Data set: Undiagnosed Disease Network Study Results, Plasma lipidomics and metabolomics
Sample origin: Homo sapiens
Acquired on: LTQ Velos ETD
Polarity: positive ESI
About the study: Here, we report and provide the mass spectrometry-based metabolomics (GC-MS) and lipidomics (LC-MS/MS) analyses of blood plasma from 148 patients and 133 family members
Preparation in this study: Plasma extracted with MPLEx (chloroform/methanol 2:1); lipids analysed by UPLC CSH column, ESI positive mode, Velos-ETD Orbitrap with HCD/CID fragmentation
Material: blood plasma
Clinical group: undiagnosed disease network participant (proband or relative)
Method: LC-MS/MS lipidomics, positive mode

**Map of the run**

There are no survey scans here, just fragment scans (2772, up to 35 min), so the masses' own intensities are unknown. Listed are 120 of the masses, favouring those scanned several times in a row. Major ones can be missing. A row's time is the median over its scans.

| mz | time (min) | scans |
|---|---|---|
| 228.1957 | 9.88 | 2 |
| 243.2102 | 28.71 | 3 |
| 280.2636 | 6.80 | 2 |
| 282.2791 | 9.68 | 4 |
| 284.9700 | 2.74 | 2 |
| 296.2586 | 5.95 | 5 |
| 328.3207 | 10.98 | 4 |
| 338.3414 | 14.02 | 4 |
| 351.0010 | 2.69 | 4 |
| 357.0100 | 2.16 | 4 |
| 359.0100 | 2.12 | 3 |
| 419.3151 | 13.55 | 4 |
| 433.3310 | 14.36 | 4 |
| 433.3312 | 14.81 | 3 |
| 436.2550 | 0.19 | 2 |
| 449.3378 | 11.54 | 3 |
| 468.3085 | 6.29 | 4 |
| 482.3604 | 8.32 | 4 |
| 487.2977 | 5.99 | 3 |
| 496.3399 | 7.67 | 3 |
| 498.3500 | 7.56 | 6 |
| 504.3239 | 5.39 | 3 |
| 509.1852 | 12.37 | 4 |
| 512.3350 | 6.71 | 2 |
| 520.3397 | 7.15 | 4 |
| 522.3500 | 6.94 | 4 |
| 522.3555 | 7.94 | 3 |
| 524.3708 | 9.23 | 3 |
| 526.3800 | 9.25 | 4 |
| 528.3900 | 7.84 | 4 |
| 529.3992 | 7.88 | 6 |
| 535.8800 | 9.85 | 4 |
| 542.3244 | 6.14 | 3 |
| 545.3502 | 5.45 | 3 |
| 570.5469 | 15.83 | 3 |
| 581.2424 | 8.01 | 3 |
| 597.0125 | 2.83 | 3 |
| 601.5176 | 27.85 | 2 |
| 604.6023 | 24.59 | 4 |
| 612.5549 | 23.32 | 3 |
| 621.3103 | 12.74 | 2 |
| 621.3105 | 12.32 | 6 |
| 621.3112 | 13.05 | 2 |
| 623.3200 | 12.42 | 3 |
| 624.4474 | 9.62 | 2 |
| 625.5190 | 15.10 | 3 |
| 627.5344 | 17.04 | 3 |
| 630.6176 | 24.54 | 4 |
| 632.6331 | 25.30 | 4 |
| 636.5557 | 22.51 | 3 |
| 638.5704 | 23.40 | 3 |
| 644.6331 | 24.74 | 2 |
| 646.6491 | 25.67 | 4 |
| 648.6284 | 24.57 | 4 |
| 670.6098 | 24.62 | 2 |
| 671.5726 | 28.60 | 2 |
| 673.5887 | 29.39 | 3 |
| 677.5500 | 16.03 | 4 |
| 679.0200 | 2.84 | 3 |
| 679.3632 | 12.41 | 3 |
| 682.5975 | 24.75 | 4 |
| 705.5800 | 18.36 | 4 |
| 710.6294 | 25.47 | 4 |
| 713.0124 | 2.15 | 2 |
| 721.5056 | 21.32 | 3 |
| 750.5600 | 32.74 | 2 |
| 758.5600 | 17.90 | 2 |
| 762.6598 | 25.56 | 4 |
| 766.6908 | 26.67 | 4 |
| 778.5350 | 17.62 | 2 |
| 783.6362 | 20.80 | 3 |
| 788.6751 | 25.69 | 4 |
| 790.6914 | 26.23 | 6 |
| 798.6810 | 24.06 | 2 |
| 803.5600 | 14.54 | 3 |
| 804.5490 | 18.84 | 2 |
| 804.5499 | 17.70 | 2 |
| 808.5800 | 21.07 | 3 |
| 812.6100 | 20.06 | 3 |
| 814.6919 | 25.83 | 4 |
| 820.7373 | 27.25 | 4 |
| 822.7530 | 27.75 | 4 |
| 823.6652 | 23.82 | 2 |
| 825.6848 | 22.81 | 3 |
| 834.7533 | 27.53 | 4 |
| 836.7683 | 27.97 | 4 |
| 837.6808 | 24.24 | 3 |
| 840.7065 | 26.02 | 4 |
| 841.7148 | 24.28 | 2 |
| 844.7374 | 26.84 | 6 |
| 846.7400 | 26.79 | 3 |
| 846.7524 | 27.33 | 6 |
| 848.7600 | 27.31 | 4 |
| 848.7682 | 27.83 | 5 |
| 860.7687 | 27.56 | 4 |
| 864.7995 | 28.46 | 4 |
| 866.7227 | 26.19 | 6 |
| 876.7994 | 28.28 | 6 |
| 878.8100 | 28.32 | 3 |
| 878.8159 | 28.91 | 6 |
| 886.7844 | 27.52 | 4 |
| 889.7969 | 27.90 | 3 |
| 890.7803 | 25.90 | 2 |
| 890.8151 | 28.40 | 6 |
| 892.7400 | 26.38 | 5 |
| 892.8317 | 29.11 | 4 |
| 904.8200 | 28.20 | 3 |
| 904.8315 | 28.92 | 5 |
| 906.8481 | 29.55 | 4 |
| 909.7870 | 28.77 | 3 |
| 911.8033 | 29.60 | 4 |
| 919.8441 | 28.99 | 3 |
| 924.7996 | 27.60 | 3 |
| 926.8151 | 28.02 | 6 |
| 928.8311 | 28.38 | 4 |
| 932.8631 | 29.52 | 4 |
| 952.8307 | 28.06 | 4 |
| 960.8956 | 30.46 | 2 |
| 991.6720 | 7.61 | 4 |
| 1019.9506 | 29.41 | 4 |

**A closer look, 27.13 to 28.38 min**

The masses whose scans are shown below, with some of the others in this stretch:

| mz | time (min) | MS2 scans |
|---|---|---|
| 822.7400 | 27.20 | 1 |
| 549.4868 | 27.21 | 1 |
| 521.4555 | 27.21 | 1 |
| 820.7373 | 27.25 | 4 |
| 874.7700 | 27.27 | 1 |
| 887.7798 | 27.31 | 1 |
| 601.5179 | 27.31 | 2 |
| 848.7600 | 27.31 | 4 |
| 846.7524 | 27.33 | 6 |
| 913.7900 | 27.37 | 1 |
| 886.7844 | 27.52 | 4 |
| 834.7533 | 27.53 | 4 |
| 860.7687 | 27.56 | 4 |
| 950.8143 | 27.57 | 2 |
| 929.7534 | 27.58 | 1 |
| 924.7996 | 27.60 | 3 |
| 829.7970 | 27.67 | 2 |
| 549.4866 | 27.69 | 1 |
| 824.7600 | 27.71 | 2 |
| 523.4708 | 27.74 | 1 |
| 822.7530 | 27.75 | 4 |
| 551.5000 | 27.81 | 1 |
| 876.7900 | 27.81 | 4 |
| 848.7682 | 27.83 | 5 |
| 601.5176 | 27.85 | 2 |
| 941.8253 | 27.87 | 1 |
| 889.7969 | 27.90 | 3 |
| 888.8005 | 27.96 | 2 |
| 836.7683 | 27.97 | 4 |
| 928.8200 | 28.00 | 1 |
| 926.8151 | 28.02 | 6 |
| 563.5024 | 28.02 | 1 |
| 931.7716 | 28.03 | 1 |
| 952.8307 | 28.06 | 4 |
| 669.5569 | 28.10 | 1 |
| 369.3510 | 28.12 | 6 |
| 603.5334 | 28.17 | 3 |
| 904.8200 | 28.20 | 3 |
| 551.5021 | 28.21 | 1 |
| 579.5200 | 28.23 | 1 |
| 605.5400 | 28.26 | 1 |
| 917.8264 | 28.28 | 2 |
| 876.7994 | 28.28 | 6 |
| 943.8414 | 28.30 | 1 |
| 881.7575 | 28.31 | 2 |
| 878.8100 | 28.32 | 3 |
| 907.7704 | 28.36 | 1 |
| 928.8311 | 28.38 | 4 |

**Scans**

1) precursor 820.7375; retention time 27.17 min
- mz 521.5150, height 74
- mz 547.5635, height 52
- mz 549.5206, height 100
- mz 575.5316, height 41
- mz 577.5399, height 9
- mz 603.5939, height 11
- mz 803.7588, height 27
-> Composition C51H98NO6+; not identified further. This scan alone may not settle the call.

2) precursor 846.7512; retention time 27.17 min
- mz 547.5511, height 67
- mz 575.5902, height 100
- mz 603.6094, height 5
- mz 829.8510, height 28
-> Tentative composition C53H100NO6+. This scan alone may not settle the call.

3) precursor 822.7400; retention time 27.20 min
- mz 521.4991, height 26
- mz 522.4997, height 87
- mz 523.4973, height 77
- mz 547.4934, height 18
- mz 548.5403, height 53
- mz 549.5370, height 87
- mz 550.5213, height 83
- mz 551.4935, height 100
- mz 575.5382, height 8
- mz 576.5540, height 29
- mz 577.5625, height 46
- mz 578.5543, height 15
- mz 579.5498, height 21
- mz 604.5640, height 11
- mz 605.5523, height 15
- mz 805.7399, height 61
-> Tentative composition C51H98NO6+. The selected precursor is its M+2 isotope peak. (p = 0.66)

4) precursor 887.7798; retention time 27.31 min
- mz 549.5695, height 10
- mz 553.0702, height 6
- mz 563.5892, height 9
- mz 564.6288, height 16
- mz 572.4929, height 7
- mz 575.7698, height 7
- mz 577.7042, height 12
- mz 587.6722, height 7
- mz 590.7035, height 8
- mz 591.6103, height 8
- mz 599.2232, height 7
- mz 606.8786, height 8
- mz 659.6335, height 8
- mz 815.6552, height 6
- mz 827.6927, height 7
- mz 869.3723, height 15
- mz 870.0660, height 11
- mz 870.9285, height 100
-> Tentative composition C55H103N2O6+. Another ion of the same compound would help confirm this.

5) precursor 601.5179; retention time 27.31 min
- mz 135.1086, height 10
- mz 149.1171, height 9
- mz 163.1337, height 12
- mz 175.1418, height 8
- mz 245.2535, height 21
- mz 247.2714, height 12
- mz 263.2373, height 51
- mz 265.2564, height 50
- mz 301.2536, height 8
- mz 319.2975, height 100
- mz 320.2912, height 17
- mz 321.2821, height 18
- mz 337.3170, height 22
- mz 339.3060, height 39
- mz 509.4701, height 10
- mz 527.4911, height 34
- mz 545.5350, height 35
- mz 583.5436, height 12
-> Tentative composition C39H69O4+.

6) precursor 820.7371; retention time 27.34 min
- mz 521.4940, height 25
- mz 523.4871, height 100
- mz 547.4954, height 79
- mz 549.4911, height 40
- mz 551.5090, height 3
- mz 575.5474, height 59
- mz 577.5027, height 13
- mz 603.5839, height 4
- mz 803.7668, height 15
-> Composition C51H98NO6+; not identified further. This scan alone may not settle the call.

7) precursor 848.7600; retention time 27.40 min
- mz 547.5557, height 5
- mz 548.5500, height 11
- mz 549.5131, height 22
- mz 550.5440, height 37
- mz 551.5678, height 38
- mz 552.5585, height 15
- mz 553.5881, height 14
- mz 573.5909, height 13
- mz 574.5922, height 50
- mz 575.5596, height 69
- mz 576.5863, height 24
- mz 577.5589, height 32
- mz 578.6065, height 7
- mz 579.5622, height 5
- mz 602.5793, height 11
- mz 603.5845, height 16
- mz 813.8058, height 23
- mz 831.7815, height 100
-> Composition C53H100NO6+; not identified further. The selected precursor is its M+2 isotope peak.

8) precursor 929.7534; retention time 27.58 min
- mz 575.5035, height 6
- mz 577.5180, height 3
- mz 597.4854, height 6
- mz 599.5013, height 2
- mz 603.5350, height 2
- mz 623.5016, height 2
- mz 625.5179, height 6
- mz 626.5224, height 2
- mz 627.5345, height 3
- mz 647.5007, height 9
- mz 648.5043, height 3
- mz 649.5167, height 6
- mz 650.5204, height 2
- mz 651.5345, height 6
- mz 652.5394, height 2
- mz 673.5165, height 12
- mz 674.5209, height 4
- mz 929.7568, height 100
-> Tentative composition C59H102NaO6+.
Peak formulas, by exact mass:
- 929.7568 precursor
- 673.5165 C43H70NaO4+

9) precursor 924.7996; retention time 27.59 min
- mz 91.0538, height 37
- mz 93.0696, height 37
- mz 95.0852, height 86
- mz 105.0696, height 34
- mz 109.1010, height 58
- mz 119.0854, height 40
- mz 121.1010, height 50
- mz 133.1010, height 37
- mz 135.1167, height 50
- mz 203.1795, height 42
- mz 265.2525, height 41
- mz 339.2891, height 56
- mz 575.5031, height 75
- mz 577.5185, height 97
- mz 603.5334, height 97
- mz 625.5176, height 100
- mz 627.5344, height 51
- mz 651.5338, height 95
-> [M+NH4]+ of TG 56:6, C59H102O6 (rule-based lipid annotation).
Peak formulas, by exact mass:
- 651.5338 C43H71O4+
- 627.5344 C41H71O4+
- 625.5176 C41H69O4+
- 603.5334 C39H71O4+
- 577.5185 C37H69O4+
- 575.5031 C37H67O4+
- 339.2891 C21H39O3+
- 265.2525 C18H33O+
- 203.1795 C15H23+
- 135.1167 C10H15+
- 133.1010 C10H13+
- 121.1010 C9H13+
- 119.0854 C9H11+
- 109.1010 C8H13+
- 105.0696 C8H9+
- 95.0852 C7H11+
- 93.0696 C7H9+
- 91.0538 C7H7+

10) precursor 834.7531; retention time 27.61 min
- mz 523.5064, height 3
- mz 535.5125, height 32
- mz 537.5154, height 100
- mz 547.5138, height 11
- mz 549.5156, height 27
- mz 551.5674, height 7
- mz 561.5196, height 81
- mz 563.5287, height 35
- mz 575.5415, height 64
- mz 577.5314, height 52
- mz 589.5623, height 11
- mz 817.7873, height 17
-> Composition C52H100NO6+; not identified further. This scan alone may not settle the call.

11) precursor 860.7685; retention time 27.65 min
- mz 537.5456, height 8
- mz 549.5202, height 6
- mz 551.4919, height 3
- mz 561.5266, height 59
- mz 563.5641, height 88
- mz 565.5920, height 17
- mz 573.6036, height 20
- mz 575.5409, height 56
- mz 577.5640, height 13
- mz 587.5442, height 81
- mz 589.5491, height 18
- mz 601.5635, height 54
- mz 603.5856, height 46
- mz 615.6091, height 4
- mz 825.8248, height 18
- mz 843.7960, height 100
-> Tentative composition C54H102NO6+.

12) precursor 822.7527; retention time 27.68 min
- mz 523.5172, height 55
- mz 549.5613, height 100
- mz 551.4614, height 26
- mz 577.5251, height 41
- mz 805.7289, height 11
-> C51H100NO6+; most likely C51H96O6 as [M+NH4]+. No structure assigned.

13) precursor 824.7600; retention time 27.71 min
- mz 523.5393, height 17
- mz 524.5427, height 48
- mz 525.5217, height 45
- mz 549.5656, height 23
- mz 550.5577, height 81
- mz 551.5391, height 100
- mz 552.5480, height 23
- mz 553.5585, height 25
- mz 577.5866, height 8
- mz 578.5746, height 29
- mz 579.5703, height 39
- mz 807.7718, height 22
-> Tentative composition C51H100NO6+. The selected precursor is its M+2 isotope peak. (p = 0.60)

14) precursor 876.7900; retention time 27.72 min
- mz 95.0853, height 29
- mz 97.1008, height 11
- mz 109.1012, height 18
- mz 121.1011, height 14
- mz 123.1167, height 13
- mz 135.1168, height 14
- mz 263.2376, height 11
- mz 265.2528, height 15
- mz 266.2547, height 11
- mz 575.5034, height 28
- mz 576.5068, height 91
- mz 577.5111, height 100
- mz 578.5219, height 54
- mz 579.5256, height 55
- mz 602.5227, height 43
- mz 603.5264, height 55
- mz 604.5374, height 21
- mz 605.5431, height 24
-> Tentative composition C55H104NO6+. The selected precursor is its M+2 isotope peak.

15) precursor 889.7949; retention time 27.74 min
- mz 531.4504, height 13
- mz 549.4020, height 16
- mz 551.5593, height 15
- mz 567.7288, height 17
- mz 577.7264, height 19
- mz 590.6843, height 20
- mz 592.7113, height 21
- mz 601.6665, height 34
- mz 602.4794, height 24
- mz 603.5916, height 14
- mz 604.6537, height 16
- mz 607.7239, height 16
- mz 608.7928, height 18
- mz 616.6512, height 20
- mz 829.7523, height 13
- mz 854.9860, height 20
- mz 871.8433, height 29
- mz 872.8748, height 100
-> Tentative composition C55H105N2O6+. Another ion of the same compound would help confirm this.

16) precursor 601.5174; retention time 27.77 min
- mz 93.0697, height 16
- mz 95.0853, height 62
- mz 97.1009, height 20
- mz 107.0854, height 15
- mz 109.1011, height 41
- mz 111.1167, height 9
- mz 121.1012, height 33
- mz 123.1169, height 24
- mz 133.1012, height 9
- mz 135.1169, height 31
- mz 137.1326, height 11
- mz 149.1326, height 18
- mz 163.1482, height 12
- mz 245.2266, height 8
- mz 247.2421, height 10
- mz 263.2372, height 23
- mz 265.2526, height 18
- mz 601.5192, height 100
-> C39H69O4+; most likely C39H70O5 as [M+H-H2O]+. No structure assigned. (p = 0.85).
Peak formulas, by exact mass:
- 601.5192 precursor
- 265.2526 C18H33O+
- 263.2372 C18H31O+
- 247.2421 C18H31+
- 245.2266 C18H29+
- 163.1482 C12H19+
- 149.1326 C11H17+
- 137.1326 C10H17+
- 135.1169 C10H15+
- 133.1012 C10H13+
- 123.1169 C9H15+
- 121.1012 C9H13+
- 111.1167 C8H15+
- 109.1011 C8H13+
- 107.0854 C8H11+
- 97.1009 C7H13+
- 95.0853 C7H11+
- 93.0697 C7H9+

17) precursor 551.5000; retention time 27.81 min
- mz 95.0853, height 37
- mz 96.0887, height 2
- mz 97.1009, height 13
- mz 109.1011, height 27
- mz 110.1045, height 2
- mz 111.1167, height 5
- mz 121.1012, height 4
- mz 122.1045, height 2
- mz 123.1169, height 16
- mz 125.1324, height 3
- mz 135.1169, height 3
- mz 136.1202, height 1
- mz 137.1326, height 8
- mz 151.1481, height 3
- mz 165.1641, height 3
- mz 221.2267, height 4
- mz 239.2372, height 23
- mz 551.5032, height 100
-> Low-mass fragments fit 165.1641 C12H21+, 151.1481 C11H19+, 137.1326 C10H17+, 135.1169 C10H15+, 125.1324 C9H17+, 123.1169 C9H15+, 121.1012 C9H13+, 111.1167 C8H15+, 109.1011 C8H13+, 97.1009 C7H13+, 95.0853 C7H11+. Formula candidates: C35H67O4+ 0.34. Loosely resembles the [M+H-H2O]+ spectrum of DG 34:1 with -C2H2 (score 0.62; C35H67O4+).

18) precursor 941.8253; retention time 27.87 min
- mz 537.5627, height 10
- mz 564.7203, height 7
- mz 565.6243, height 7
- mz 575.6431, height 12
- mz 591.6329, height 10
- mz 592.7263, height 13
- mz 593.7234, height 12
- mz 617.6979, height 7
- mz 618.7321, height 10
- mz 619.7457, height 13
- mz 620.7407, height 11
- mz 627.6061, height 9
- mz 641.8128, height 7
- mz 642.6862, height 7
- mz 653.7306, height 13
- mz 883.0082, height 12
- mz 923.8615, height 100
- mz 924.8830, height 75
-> Composition C59H109N2O6+; not identified further. Another ion of the same compound would help confirm this.

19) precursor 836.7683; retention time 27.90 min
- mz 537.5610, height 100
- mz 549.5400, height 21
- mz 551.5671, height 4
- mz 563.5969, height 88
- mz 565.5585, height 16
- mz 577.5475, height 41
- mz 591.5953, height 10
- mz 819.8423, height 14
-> Tentative composition C52H102NO6+.

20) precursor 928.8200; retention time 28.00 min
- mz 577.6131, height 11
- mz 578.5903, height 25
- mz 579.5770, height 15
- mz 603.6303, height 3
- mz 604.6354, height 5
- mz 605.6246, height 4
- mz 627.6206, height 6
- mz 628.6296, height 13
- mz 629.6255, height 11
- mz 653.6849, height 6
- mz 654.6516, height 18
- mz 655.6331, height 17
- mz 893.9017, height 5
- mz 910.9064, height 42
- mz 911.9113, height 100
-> Composition C59H108NO6+; not identified further. The selected precursor is its M+2 isotope peak.

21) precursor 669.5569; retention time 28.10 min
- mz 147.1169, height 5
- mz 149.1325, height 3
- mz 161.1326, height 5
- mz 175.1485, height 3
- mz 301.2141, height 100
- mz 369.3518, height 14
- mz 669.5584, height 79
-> Tentatively the lipid CE 18:3 (C45H74O2, [M+Na]+). (p = 0.55).
Peak formulas, by exact mass:
- 669.5584 precursor
- 369.3518 C27H45+
- 301.2141 C18H30NaO2+
- 161.1326 C12H17+
- 147.1169 C11H15+

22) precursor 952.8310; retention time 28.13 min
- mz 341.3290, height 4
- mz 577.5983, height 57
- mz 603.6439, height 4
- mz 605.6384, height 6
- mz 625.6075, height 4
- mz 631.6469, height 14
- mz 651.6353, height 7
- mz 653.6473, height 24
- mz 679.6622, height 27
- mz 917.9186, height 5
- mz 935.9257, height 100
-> Tentative composition C61H110NO6+.

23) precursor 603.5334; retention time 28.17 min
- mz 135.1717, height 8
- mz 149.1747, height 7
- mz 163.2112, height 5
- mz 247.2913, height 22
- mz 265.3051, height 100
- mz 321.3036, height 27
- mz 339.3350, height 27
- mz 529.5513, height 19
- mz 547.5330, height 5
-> Composition C39H71O4+; not identified further. This scan alone may not settle the call.

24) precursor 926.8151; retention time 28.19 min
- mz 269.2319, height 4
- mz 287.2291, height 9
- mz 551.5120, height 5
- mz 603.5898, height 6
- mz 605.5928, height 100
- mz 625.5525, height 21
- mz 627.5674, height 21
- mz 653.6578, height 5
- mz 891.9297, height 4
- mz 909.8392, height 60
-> Composition C59H108NO6+; not identified further. This scan alone may not settle the call.

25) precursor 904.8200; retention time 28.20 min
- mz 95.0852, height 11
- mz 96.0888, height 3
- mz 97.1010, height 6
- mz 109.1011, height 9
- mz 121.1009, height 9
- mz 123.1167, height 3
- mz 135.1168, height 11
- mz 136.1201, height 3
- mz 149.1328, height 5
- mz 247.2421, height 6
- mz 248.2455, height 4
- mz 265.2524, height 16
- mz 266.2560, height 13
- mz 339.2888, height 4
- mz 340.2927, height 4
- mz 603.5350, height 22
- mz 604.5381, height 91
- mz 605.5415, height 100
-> Composition C57H108NO6+; not identified further. The selected precursor is its M+2 isotope peak.

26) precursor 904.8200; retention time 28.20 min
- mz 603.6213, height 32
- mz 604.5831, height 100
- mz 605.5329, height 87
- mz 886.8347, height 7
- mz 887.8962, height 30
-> Tentative composition C57H108NO6+. The selected precursor is its M+2 isotope peak.

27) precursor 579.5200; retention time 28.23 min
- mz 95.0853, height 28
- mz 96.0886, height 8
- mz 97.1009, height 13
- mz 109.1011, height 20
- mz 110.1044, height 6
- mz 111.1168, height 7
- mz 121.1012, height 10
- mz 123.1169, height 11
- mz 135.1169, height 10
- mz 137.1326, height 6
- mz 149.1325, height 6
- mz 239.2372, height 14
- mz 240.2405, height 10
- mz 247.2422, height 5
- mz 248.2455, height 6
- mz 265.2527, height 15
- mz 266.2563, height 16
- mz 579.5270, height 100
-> Low-mass fragments fit 149.1325 C11H17+, 137.1326 C10H17+, 135.1169 C10H15+, 123.1169 C9H15+, 121.1012 C9H13+, 111.1168 C8H15+, 109.1011 C8H13+, 97.1009 C7H13+, 95.0853 C7H11+.

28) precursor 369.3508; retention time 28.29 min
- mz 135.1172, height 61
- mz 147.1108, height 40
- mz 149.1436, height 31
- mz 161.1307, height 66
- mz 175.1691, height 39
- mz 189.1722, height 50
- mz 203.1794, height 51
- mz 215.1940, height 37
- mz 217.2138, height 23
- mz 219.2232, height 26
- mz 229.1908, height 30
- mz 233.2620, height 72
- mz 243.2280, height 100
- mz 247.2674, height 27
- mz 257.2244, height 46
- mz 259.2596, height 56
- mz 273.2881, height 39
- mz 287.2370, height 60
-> Composition C27H45+; not identified further. This scan alone may not settle the call. Much of the strong signal is not assigned to this ion.

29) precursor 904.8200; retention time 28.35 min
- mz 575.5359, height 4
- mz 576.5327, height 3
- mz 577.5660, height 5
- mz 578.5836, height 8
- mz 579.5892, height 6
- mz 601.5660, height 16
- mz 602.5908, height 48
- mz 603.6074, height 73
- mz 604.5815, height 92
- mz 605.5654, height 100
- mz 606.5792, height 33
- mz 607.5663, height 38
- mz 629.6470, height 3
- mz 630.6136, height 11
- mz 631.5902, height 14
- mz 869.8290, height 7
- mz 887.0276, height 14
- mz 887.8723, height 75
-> Tentative composition C57H108NO6+. The selected precursor is its M+2 isotope peak. (p = 0.80)

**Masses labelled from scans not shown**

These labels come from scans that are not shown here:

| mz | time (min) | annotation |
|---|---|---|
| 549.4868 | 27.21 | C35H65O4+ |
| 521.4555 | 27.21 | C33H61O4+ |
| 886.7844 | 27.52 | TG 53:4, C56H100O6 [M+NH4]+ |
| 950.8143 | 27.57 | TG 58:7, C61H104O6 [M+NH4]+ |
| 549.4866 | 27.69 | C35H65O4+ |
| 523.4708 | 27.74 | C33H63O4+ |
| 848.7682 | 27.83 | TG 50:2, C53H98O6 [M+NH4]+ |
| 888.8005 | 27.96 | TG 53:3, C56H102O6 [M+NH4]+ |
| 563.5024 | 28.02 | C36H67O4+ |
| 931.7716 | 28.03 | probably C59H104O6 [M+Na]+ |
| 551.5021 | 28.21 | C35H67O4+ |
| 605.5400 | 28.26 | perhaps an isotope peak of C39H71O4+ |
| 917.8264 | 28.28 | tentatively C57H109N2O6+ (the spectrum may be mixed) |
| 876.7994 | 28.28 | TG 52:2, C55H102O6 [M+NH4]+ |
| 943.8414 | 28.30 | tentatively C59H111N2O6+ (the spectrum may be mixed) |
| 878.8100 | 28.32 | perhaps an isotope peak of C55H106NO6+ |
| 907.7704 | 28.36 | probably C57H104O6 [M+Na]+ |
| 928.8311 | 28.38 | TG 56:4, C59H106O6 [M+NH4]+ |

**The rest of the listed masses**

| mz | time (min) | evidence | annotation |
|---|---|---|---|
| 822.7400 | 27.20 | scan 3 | perhaps an isotope peak of C51H98NO6+ |
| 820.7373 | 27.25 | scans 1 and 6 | probably C51H98NO6+ |
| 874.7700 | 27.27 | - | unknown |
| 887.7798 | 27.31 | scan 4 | tentatively C55H103N2O6+ |
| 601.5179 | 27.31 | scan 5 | tentatively C39H69O4+ |
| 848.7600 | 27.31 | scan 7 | perhaps an isotope peak of C53H100NO6+ |
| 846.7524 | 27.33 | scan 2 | tentatively C53H100NO6+ |
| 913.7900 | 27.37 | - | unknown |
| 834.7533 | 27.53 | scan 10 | probably C52H100NO6+ |
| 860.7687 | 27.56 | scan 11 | tentatively C54H102NO6+ |
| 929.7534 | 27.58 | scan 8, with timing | probably [M+Na]+ of the molecule that gives 924.7996 (TG 56:6) |
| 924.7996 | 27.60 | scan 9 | TG 56:6, C59H102O6 [M+NH4]+ |
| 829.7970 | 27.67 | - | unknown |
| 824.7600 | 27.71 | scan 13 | perhaps an isotope peak of C51H100NO6+ |
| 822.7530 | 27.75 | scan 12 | probably C51H96O6 [M+NH4]+ |
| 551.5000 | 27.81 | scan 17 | unknown |
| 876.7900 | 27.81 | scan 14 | perhaps an isotope peak of C55H104NO6+ |
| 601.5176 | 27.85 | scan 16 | probably C39H70O5 [M+H-H2O]+ |
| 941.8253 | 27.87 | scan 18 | probably C59H109N2O6+ |
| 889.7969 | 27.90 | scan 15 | tentatively C55H105N2O6+ |
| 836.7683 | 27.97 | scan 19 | tentatively C52H102NO6+ |
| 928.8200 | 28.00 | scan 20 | perhaps an isotope peak of C59H108NO6+ |
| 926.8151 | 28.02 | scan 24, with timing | probably [M+NH4]+ of the molecule that gives 931.7716 (C59H104O6) |
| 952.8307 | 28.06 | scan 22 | tentatively C61H110NO6+ |
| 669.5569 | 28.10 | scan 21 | tentatively CE 18:3, C45H74O2 [M+Na]+ |
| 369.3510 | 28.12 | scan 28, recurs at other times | probably C27H45+ (the spectrum may be mixed) (perhaps background, or a peak's tail) |
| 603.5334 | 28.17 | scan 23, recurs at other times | probably C39H71O4+ (perhaps background, or a peak's tail) |
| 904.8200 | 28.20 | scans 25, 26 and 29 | perhaps an isotope peak of C57H108NO6+ |
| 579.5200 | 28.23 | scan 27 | unknown |
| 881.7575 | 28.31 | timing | probably [M+Na]+ of the molecule that gives 876.7994 (TG 52:2) |

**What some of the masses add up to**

- At 27.60 min, 2 masses probably come from one molecule, TG 56:6 (C59H102O6): 924.7996 [M+NH4]+ and 929.7534 [M+Na]+.
- At 28.03 min, 2 masses probably come from one molecule, C59H104O6: 931.7716 [M+Na]+ and 926.8151 [M+NH4]+.
- At 28.28 min, 2 masses probably come from one molecule, TG 52:2 (C55H102O6): 876.7994 [M+NH4]+ and 881.7575 [M+Na]+.